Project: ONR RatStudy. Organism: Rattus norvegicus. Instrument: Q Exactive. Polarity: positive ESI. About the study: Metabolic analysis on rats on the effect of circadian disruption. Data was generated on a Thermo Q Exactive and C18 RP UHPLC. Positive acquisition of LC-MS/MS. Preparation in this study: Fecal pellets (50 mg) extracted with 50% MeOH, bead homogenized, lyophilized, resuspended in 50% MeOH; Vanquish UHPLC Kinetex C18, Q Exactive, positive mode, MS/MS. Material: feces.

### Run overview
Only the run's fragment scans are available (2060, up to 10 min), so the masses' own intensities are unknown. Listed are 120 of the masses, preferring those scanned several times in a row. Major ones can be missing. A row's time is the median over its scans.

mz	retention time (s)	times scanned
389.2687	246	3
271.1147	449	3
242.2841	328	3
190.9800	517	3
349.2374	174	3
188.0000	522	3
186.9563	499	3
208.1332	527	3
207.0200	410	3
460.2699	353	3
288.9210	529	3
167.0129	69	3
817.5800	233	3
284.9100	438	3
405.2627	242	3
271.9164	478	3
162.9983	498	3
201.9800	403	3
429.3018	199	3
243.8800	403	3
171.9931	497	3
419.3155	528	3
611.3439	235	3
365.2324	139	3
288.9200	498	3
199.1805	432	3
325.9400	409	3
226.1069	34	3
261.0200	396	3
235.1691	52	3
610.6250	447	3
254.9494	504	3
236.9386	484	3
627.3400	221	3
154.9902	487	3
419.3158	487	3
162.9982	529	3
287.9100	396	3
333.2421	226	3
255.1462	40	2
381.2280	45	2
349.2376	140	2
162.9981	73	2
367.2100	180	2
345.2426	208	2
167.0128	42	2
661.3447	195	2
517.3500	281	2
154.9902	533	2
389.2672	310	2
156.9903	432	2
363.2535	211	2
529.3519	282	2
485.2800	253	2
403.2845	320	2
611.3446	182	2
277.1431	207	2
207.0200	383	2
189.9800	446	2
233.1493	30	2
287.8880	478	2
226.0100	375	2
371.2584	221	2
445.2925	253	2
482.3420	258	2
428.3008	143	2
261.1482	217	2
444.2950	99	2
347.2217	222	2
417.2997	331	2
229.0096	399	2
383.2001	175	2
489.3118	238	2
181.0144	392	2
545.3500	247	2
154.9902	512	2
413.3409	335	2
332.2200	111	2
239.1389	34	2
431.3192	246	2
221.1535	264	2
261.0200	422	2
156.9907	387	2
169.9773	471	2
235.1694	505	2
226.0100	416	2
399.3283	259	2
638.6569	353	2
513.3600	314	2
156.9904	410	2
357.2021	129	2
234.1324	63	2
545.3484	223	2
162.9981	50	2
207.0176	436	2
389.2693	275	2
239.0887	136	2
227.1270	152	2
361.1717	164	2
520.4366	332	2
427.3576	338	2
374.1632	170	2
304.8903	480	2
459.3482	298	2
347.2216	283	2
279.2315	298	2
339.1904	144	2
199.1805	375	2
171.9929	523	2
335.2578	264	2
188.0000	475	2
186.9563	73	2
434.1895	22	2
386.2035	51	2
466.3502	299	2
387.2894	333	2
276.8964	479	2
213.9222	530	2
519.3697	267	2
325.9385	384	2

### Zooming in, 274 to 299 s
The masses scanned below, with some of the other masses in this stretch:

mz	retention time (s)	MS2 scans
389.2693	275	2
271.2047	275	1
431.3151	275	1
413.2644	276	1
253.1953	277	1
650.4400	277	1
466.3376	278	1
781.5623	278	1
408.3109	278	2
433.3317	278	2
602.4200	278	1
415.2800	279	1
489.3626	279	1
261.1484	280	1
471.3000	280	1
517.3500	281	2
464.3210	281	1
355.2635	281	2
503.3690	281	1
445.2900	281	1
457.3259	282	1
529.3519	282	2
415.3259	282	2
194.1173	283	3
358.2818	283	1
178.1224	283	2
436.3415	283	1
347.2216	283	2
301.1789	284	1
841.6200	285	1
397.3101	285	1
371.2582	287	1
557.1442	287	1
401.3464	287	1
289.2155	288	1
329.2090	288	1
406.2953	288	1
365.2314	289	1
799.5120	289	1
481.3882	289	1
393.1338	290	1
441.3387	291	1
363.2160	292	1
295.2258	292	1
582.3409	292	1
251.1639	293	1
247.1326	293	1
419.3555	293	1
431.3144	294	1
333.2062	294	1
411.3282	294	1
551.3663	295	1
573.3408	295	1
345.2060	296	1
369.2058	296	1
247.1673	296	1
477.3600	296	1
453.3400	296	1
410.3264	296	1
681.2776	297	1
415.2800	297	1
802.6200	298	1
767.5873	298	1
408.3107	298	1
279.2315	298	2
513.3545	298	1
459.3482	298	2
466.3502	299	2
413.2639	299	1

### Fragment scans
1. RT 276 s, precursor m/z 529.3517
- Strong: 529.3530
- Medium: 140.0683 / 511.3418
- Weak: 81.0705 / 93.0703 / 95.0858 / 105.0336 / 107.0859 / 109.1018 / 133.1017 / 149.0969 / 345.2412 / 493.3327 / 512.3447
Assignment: C30H50NaO6+; most likely C30H50O6 as [M+Na]+. No structure assigned. (p = 0.92).
Peaks: 529.3530 = C30H50NaO6+ precursor; 511.3418 = C30H48NaO5+ (loss of H2O); 149.0969 = C10H13O+; 133.1017 = C10H13+; 109.1018 = C8H13+; 107.0859 = C8H11+; 105.0336 = C7H5O+; 95.0858 = C7H11+; 93.0703 = C7H9+; 81.0705 = C6H9+

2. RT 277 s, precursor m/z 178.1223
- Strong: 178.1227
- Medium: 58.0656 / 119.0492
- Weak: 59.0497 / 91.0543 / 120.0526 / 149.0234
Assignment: The ion is C11H16NO+. (p = 1.00). Likely class: Benzene and substituted derivatives.
Peaks: 178.1227 = C11H16NO+ precursor; 119.0492 = C8H7O+ (loss of C3H9N); 91.0543 = C7H7+ (loss of C4H9NO); 59.0497 = C3H7O+; 58.0656 = C3H8N+
Possible structures for C11H16NO [M]+ (probability): 31% (3-formylphenyl)methyl-trimethylazanium, C[N+](C)(C)Cc1cccc(C=O)c1; 27% (2-formylphenyl)methyl-trimethylazanium, C[N+](C)(C)Cc1ccccc1C=O; 16% trimethyl(phenacyl)azanium, C[N+](C)(C)CC(=O)c1ccccc1; 4% (4-formylphenyl)methyl-trimethylazanium, C[N+](C)(C)Cc1ccc(C=O)cc1; 22% none of these

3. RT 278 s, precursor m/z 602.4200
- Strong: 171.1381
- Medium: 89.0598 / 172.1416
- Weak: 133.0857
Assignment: Small ions: 89.0598 C4H9O2+. Candidate ion formulas, none certain: C39H56NO4+, score 0.36. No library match.

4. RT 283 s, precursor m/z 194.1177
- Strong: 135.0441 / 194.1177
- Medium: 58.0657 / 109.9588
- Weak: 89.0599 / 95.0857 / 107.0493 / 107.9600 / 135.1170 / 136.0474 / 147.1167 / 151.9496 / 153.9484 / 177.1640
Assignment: C11H16NO2+; most likely C11H15NO2 as [M+H]+. No structure assigned. (p = 0.88).
Peaks: 194.1177 = C11H16NO2+ precursor; 135.1170 = C10H15+ (loss of CHNO2); 135.0441 = C8H7O2+ (loss of C3H9N); 107.0493 = C7H7O+ (loss of C4H9NO); 95.0857 = C7H11+ (loss of C4H5NO2); 58.0657 = C3H8N+

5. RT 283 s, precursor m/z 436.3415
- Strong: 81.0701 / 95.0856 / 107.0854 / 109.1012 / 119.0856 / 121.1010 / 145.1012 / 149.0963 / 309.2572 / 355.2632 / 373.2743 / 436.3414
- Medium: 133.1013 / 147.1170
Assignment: The ion is C26H46NO4+. (p = 0.91). Likely class: Steroids and steroid derivatives.
Peaks: 436.3414 = C26H46NO4+ precursor; 373.2743 = C24H37O3+; 355.2632 = C24H35O2+; 309.2572 = C23H33+; 149.0963 = C10H13O+; 147.1170 = C11H15+; 145.1012 = C11H13+; 133.1013 = C10H13+; 119.0856 = C9H11+; 109.1012 = C8H13+; 107.0854 = C8H11+; 95.0856 = C7H11+; 81.0701 = C6H9+

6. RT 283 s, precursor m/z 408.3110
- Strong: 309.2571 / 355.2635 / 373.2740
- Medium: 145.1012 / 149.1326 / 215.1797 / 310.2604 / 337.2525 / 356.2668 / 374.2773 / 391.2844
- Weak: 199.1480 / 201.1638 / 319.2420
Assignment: C24H38O4, [M+NH4]+: 12-Ketolithocholic acid or an isomer (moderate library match). CC(CCC(=O)O)C1CCC2C3CCC4CC(O)CCC4(C)C3CC(=O)C12C. (Lipids and lipid-like molecules / Steroids and steroid derivatives).
Peaks: 391.2844 = C24H39O4+ (loss of NH3); 373.2740 = C24H37O3+ (loss of H2O + NH3); 355.2635 = C24H35O2+ (loss of 2 H2O + NH3); 337.2525 = C24H33O+; 309.2571 = C23H33+; 215.1797 = C16H23+; 201.1638 = C15H21+; 199.1480 = C15H19+; 149.1326 = C11H17+; 145.1012 = C11H13+

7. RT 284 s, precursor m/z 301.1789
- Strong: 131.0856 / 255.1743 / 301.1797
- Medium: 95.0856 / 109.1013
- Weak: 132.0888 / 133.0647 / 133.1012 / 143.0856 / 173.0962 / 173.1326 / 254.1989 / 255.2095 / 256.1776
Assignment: C19H25O3+; most likely C19H24O3 as [M+H]+. No structure assigned. (p = 0.97). Likely class: Prenol lipids.
Peaks: 301.1797 = C19H25O3+ precursor; 255.1743 = C18H23O+ (loss of CH2O2); 173.1326 = C13H17+; 173.0962 = C12H13O+; 143.0856 = C11H11+; 133.1012 = C10H13+; 133.0647 = C9H9O+; 131.0856 = C10H11+; 109.1013 = C8H13+; 95.0856 = C7H11+
Possible structures for C19H24O3 [M+H]+ (probability): 49% Angustanoic acid G, CC(=O)c1ccc2c(c1)CCC1C(C)(C(=O)O)CCCC21C; 51% none of these

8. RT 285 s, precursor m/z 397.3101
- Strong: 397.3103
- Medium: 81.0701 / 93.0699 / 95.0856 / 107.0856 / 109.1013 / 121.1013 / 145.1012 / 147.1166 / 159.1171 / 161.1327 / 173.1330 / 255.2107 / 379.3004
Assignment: The ion is C27H41O2+. (p = 1.00). Likely class: Steroids and steroid derivatives. Possibly formed in the source.
Peaks: 397.3103 = C27H41O2+ precursor; 379.3004 = C27H39O+ (loss of H2O); 255.2107 = C19H27+; 173.1330 = C13H17+; 161.1327 = C12H17+; 159.1171 = C12H15+; 147.1166 = C11H15+; 145.1012 = C11H13+; 109.1013 = C8H13+; 107.0856 = C8H11+; 95.0856 = C7H11+; 93.0699 = C7H9+; 81.0701 = C6H9+

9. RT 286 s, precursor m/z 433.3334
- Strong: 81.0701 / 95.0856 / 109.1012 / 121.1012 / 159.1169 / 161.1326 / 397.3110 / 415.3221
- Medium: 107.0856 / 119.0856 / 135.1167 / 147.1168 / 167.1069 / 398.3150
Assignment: The ion is C27H45O4+. (p = 1.00). Likely class: Steroids and steroid derivatives.
Peaks: 415.3221 = C27H43O3+ (loss of H2O); 397.3110 = C27H41O2+ (loss of 2 H2O); 167.1069 = C10H15O2+; 161.1326 = C12H17+; 159.1169 = C12H15+; 147.1168 = C11H15+; 135.1167 = C10H15+; 119.0856 = C9H11+; 109.1012 = C8H13+; 107.0856 = C8H11+; 95.0856 = C7H11+; 81.0701 = C6H9+

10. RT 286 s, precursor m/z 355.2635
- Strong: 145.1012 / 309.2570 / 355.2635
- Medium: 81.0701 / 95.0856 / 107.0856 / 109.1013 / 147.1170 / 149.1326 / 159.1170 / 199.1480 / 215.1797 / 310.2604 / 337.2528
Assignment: Comes out with scan 6, and together they fit one molecule, C24H38O4, as [M+NH4]+ there and [M+H-2H2O]+ here. That would make the ion C24H35O2+.
Peaks: 355.2635 = C24H35O2+ precursor; 337.2528 = C24H33O+ (loss of H2O); 309.2570 = C23H33+ (loss of CH2O2); 215.1797 = C16H23+; 199.1480 = C15H19+; 159.1170 = C12H15+; 149.1326 = C11H17+; 147.1170 = C11H15+; 145.1012 = C11H13+; 109.1013 = C8H13+; 107.0856 = C8H11+; 95.0856 = C7H11+; 81.0701 = C6H9+

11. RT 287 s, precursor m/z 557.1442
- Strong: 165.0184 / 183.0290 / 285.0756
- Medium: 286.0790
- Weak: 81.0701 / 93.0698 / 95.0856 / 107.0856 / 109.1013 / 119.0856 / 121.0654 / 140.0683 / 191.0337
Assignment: The ion is C31H25O10+. (p = 0.95).
Peaks: 285.0756 = C16H13O5+; 191.0337 = C10H7O4+; 183.0290 = C8H7O5+; 165.0184 = C8H5O4+; 121.0654 = C8H9O+; 119.0856 = C9H11+; 109.1013 = C8H13+; 107.0856 = C8H11+; 95.0856 = C7H11+; 93.0698 = C7H9+; 81.0701 = C6H9+

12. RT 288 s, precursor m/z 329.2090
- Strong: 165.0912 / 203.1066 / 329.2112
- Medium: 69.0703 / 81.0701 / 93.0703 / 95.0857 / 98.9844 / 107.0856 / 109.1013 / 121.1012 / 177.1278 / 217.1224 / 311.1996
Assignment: The ion is C21H29O3+. Possibly formed in the source. (p = 1.00).
Peaks: 329.2112 = C21H29O3+ precursor; 311.1996 = C21H27O2+ (loss of H2O); 217.1224 = C14H17O2+; 203.1066 = C13H15O2+; 177.1278 = C12H17O+; 165.0912 = C10H13O2+; 109.1013 = C8H13+; 107.0856 = C8H11+; 95.0857 = C7H11+; 93.0703 = C7H9+; 81.0701 = C6H9+; 69.0703 = C5H9+

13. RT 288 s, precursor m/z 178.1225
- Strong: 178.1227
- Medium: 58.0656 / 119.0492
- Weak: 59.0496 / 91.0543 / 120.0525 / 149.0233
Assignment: The ion is C11H16NO+. (p = 1.00). Likely class: Benzene and substituted derivatives.
Peaks: 178.1227 = C11H16NO+ precursor; 119.0492 = C8H7O+ (loss of C3H9N); 91.0543 = C7H7+ (loss of C4H9NO); 59.0496 = C3H7O+; 58.0656 = C3H8N+
Possible structures for C11H16NO [M]+ (probability): 31% (3-formylphenyl)methyl-trimethylazanium, C[N+](C)(C)Cc1cccc(C=O)c1; 27% (2-formylphenyl)methyl-trimethylazanium, C[N+](C)(C)Cc1ccccc1C=O; 16% trimethyl(phenacyl)azanium, C[N+](C)(C)CC(=O)c1ccccc1; 4% (4-formylphenyl)methyl-trimethylazanium, C[N+](C)(C)Cc1ccc(C=O)cc1; 22% none of these

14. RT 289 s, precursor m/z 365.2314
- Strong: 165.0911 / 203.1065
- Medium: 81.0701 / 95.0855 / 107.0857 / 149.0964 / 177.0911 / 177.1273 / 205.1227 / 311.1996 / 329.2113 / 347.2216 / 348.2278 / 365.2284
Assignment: The ion is C21H33O5+. (p = 1.00).
Peaks: 365.2284 = C21H33O5+ precursor; 348.2278 = C21H32O4+•; 347.2216 = C21H31O4+ (loss of H2O); 329.2113 = C21H29O3+ (loss of 2 H2O); 311.1996 = C21H27O2+ (loss of 3 H2O); 205.1227 = C13H17O2+; 203.1065 = C13H15O2+; 177.1273 = C12H17O+; 177.0911 = C11H13O2+; 165.0911 = C10H13O2+; 149.0964 = C10H13O+; 107.0857 = C8H11+; 95.0855 = C7H11+; 81.0701 = C6H9+

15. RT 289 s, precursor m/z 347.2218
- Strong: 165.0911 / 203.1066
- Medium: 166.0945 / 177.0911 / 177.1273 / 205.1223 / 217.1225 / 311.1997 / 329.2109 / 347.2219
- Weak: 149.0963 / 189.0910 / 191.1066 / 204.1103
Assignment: The ion is C21H31O4+. (p = 1.00).
Peaks: 347.2219 = C21H31O4+ precursor; 329.2109 = C21H29O3+ (loss of H2O); 311.1997 = C21H27O2+ (loss of 2 H2O); 217.1225 = C14H17O2+; 205.1223 = C13H17O2+; 203.1066 = C13H15O2+; 191.1066 = C12H15O2+; 189.0910 = C12H13O2+; 177.1273 = C12H17O+; 177.0911 = C11H13O2+; 165.0911 = C10H13O2+; 149.0963 = C10H13O+

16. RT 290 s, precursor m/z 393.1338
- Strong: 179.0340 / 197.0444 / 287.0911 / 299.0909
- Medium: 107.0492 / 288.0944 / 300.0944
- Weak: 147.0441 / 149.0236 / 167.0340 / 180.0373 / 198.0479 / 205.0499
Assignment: C23H21O6+; most likely C23H20O6 as [M+H]+. No structure assigned. (p = 0.99). Likely class: Diarylheptanoids.
Peaks: 299.0909 = C17H15O5+ (loss of C6H6O); 287.0911 = C16H15O5+; 205.0499 = C11H9O4+; 197.0444 = C9H9O5+; 179.0340 = C9H7O4+; 167.0340 = C8H7O4+; 149.0236 = C8H5O3+; 147.0441 = C9H7O2+; 107.0492 = C7H7O+
Possible structures for C23H20O6 [M+H]+ (probability): 17% COc1cc(O)c(Cc2ccccc2O)c(O)c1C(=O)C=Cc1ccc(O)cc1; 14% methylphelligrin A, COc1cc2c(c(O)c1Cc1ccccc1O)C(=O)CC(c1ccc(O)cc1)O2; 11% Methylphelligrin B, COc1cc(O)c2c(c1Cc1ccccc1O)OC(c1ccc(O)cc1)CC2=O; 10% COc1cc(O)c(Cc2ccccc2O)c2c1C(=O)CC(c1ccc(O)cc1)O2 (in silico); 48% none of these

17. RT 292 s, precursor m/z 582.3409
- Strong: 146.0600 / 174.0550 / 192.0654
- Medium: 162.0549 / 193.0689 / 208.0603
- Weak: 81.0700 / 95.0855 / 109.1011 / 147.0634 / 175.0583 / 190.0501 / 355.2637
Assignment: Tentative composition C34H48NO7+. (p = 0.51).
Peaks: 355.2637 = C24H35O2+; 208.0603 = C10H10NO4+; 192.0654 = C10H10NO3+; 190.0501 = C10H8NO3+; 174.0550 = C10H8NO2+; 162.0549 = C9H8NO2+; 146.0600 = C9H8NO+; 109.1011 = C8H13+; 95.0855 = C7H11+; 81.0700 = C6H9+

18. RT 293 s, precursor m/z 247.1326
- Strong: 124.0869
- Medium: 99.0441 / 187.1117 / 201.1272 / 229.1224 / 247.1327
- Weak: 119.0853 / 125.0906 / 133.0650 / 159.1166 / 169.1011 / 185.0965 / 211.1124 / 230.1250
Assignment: The ion is C15H19O3+. This scan alone may not settle the call.

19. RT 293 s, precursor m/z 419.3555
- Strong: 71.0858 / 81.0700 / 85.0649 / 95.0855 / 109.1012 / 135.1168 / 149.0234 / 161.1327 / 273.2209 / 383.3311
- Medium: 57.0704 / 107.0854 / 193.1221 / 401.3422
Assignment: Small ions: 161.1327 C12H17+, 135.1168 C10H15+, 109.1012 C8H13+, 107.0854 C8H11+, 95.0855 C7H11+, 81.0700 C6H9+, 71.0858 C5H11+, 57.0704 C4H9+. Formula: undetermined. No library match.

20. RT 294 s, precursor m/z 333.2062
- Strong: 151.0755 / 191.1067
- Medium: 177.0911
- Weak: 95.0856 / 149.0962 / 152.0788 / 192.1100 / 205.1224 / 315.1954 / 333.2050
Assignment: The ion is C20H29O4+. (p = 1.00).
Peaks: 333.2050 = C20H29O4+ precursor; 315.1954 = C20H27O3+ (loss of H2O); 205.1224 = C13H17O2+; 191.1067 = C12H15O2+; 177.0911 = C11H13O2+; 151.0755 = C9H11O2+; 149.0962 = C10H13O+; 95.0856 = C7H11+

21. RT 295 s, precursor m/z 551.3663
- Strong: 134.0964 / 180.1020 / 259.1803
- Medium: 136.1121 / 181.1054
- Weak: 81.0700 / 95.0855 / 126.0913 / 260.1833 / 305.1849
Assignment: Small ions: 136.1121 C9H14N+, 134.0964 C9H12N+. Formula: undetermined. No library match.

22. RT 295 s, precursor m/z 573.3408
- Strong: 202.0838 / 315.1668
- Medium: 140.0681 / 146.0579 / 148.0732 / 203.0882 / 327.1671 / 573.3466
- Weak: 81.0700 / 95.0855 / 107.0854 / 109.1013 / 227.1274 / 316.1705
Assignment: Small ions: 109.1013 C8H13+, 107.0854 C8H11+, 95.0855 C7H11+, 81.0700 C6H9+. Formula: undetermined. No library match.

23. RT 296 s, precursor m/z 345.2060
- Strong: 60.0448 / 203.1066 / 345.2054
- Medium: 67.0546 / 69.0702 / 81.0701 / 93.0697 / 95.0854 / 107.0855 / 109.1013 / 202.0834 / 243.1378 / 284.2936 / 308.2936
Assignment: C21H29O4+; most likely C21H28O4 as [M+H]+. No structure assigned. (p = 0.90). Likely class: Prenol lipids.
Peaks: 345.2054 = C21H29O4+ precursor; 243.1378 = C16H19O2+; 203.1066 = C13H15O2+; 109.1013 = C8H13+; 107.0855 = C8H11+; 95.0854 = C7H11+; 93.0697 = C7H9+; 81.0701 = C6H9+; 69.0702 = C5H9+; 67.0546 = C5H7+

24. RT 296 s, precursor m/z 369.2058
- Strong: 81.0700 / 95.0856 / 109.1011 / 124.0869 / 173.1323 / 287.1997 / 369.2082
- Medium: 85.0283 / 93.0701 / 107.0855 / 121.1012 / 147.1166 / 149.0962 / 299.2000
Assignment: Small ions: 173.1323 C13H17+, 147.1166 C11H15+, 109.1011 C8H13+, 107.0855 C8H11+, 95.0856 C7H11+, 93.0701 C7H9+, 85.0283 C4H5O2+, 81.0700 C6H9+. Formula: undetermined. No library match.

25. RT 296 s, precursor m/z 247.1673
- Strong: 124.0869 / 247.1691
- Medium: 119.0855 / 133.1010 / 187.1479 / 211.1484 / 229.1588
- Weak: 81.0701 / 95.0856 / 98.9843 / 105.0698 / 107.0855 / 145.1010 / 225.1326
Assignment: The ion is C16H23O2+. Possibly formed in the source.

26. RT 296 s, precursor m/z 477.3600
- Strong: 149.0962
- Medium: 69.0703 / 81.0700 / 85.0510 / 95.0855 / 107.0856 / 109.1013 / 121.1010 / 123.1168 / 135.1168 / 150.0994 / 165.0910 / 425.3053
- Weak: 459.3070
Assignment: Small ions: 135.1168 C10H15+, 123.1168 C9H15+, 109.1013 C8H13+, 107.0856 C8H11+, 95.0855 C7H11+, 81.0700 C6H9+, 69.0703 C5H9+. Candidate ion formulas, none certain: C29H49O5+, score 0.11. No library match. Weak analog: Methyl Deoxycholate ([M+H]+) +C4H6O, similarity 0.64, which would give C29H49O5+.

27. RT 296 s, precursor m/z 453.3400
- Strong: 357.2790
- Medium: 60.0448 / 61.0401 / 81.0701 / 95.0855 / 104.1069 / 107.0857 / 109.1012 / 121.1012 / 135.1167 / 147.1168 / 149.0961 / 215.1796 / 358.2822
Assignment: Small ions: 147.1168 C11H15+, 135.1167 C10H15+, 109.1012 C8H13+, 107.0857 C8H11+, 104.1069 C5H14NO+, 95.0855 C7H11+, 81.0701 C6H9+, 60.0448 C2H6NO+. Formula: undetermined. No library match.

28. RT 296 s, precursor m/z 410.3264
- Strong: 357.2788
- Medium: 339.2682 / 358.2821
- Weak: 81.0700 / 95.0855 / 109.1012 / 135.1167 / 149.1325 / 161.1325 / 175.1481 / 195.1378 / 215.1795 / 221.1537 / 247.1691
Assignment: Putatively Deoxycholic acid (C24H40O4, [M+NH4]+): CC(CCC(=O)O)C1CCC2C3CCC4CC(O)CCC4(C)C3CC(O)C12C Alternative with the same formula: ChenoDeoxyCholic acid (CC(CCC(=O)O)C1CCC2C3C(O)CC4CC(O)CCC4(C)C3CCC12C). Compound class: Lipids and lipid-like molecules > Steroids and steroid derivatives.
Peaks: 357.2788 = C24H37O2+ (loss of 2 H2O + NH3); 339.2682 = C24H35O+; 221.1537 = C14H21O2+; 215.1795 = C16H23+; 195.1378 = C12H19O2+; 175.1481 = C13H19+; 161.1325 = C12H17+; 149.1325 = C11H17+; 135.1167 = C10H15+; 109.1012 = C8H13+; 95.0855 = C7H11+; 81.0700 = C6H9+

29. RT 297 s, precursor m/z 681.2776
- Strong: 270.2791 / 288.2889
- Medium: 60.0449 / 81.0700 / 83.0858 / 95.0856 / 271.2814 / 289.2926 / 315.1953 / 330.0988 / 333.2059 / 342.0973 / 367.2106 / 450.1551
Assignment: Small ions: 95.0856 C7H11+, 83.0858 C6H11+, 81.0700 C6H9+, 60.0449 C2H6NO+. Formula: undetermined. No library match.

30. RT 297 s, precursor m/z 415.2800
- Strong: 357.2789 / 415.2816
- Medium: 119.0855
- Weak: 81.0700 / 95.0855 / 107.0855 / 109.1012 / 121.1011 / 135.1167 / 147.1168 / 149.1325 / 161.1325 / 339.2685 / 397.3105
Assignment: Elutes with scan 28, and the two masses fit one molecule, C24H40O4, as [M+NH4]+ there and [M+Na]+ here. Without that clue: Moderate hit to ChenoDeoxyCholic acid, CC(CCC(=O)O)C1CCC2C3C(O)CC4CC(O)CCC4(C)C3CCC12C; C24H40O4 as [M+Na]+. The formula is firmer than the structure. The isomer CC(CCC(=O)O)C1CCC2C3CCC4C(O)C(O)CCC4(C)C3CCC12C fits about as well. Class: Steroids and steroid derivatives.
Peaks: 415.2816 = C24H40NaO4+ precursor; 339.2685 = C24H35O+; 161.1325 = C12H17+; 149.1325 = C11H17+; 147.1168 = C11H15+; 135.1167 = C10H15+; 119.0855 = C9H11+; 109.1012 = C8H13+; 107.0855 = C8H11+; 95.0855 = C7H11+

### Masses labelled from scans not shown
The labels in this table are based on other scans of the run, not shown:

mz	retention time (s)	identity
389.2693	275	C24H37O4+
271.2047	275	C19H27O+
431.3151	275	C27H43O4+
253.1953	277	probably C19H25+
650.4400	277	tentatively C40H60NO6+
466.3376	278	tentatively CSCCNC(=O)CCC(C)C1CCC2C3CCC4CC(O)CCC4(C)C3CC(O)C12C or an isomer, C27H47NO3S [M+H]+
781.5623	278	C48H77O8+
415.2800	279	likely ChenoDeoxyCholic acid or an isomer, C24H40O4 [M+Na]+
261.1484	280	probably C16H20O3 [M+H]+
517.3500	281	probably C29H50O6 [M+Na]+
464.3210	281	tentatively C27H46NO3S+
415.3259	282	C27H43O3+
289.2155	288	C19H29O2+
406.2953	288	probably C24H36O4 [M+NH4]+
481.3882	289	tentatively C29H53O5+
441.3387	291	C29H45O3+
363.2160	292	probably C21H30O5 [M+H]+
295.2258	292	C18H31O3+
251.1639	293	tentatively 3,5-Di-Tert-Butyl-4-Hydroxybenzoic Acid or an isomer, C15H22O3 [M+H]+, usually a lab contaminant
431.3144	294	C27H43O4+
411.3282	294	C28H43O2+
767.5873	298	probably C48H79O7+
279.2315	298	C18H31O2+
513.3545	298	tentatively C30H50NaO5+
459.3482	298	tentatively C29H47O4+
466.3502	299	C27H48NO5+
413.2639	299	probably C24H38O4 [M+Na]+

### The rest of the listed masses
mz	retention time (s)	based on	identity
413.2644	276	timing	probably [M+Na]+ of the molecule that gives 408.3109 (tentatively 12-Ketolithocholic acid or an isomer)
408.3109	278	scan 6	tentatively 12-Ketolithocholic acid or an isomer, C24H38O4 [M+NH4]+
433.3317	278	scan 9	C27H45O4+
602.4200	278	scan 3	not assigned
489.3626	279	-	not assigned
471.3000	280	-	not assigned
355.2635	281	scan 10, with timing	probably [M+H-2H2O]+ of the molecule that gives 408.3109 (tentatively 12-Ketolithocholic acid or an isomer)
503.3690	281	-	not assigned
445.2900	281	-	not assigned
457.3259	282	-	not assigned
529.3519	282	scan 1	probably C30H50O6 [M+Na]+
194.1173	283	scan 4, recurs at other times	probably C11H15NO2 [M+H]+ (perhaps background, or a peak's tail)
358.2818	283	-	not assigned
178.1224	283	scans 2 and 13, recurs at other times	C11H16NO+ (perhaps background, or a peak's tail)
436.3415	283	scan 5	C26H46NO4+
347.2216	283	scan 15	C21H31O4+
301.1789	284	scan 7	probably C19H24O3 [M+H]+
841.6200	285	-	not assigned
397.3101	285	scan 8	C27H41O2+
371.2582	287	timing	probably [M+H-H2O]+ of the molecule that gives 406.2953 (C24H36O4)
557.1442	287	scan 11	C31H25O10+
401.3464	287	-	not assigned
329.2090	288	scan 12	C21H29O3+
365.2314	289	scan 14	C21H33O5+
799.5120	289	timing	probably [2M+Na]+ of the molecule that gives 406.2953 (C24H36O4)
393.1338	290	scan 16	probably C23H20O6 [M+H]+
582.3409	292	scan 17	tentatively C34H48NO7+
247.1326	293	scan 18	probably C15H19O3+
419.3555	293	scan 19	not assigned
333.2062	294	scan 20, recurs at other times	C20H29O4+ (perhaps background, or a peak's tail)
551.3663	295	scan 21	not assigned
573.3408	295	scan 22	not assigned
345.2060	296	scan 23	probably C21H28O4 [M+H]+
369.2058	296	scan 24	not assigned
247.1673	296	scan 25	probably C16H23O2+
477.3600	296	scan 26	not assigned
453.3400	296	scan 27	not assigned
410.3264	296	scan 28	putatively Deoxycholic acid or an isomer, C24H40O4 [M+NH4]+
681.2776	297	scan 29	not assigned
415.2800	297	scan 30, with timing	tentatively ChenoDeoxyCholic acid or an isomer, C24H40O4 [M+Na]+, though it may just be [M+Na]+ of the molecule that gives 410.3264 (putatively Deoxycholic acid or an isomer)
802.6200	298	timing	probably [2M+NH4]+ of the molecule that gives 410.3264 (putatively Deoxycholic acid or an isomer)
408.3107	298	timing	probably [M+NH4]+ of the molecule that gives 413.2639 (C24H38O4)

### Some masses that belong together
- At 278 s, 3 masses probably come from one molecule, tentatively 12-Ketolithocholic acid or an isomer (C24H38O4): 408.3109 [M+NH4]+, 413.2644 [M+Na]+ and 355.2635 [M+H-2H2O]+.
- At 288 s, 3 masses probably come from one molecule, C24H36O4: 406.2953 [M+NH4]+, 371.2582 [M+H-H2O]+ and 799.5120 [2M+Na]+.
- At 296 s, 2 masses probably come from one molecule, putatively Deoxycholic acid or an isomer (C24H40O4): 410.3264 [M+NH4]+ and 802.6200 [2M+NH4]+.
- At 299 s, 2 masses probably come from one molecule, C24H38O4: 413.2639 [M+Na]+ and 408.3107 [M+NH4]+.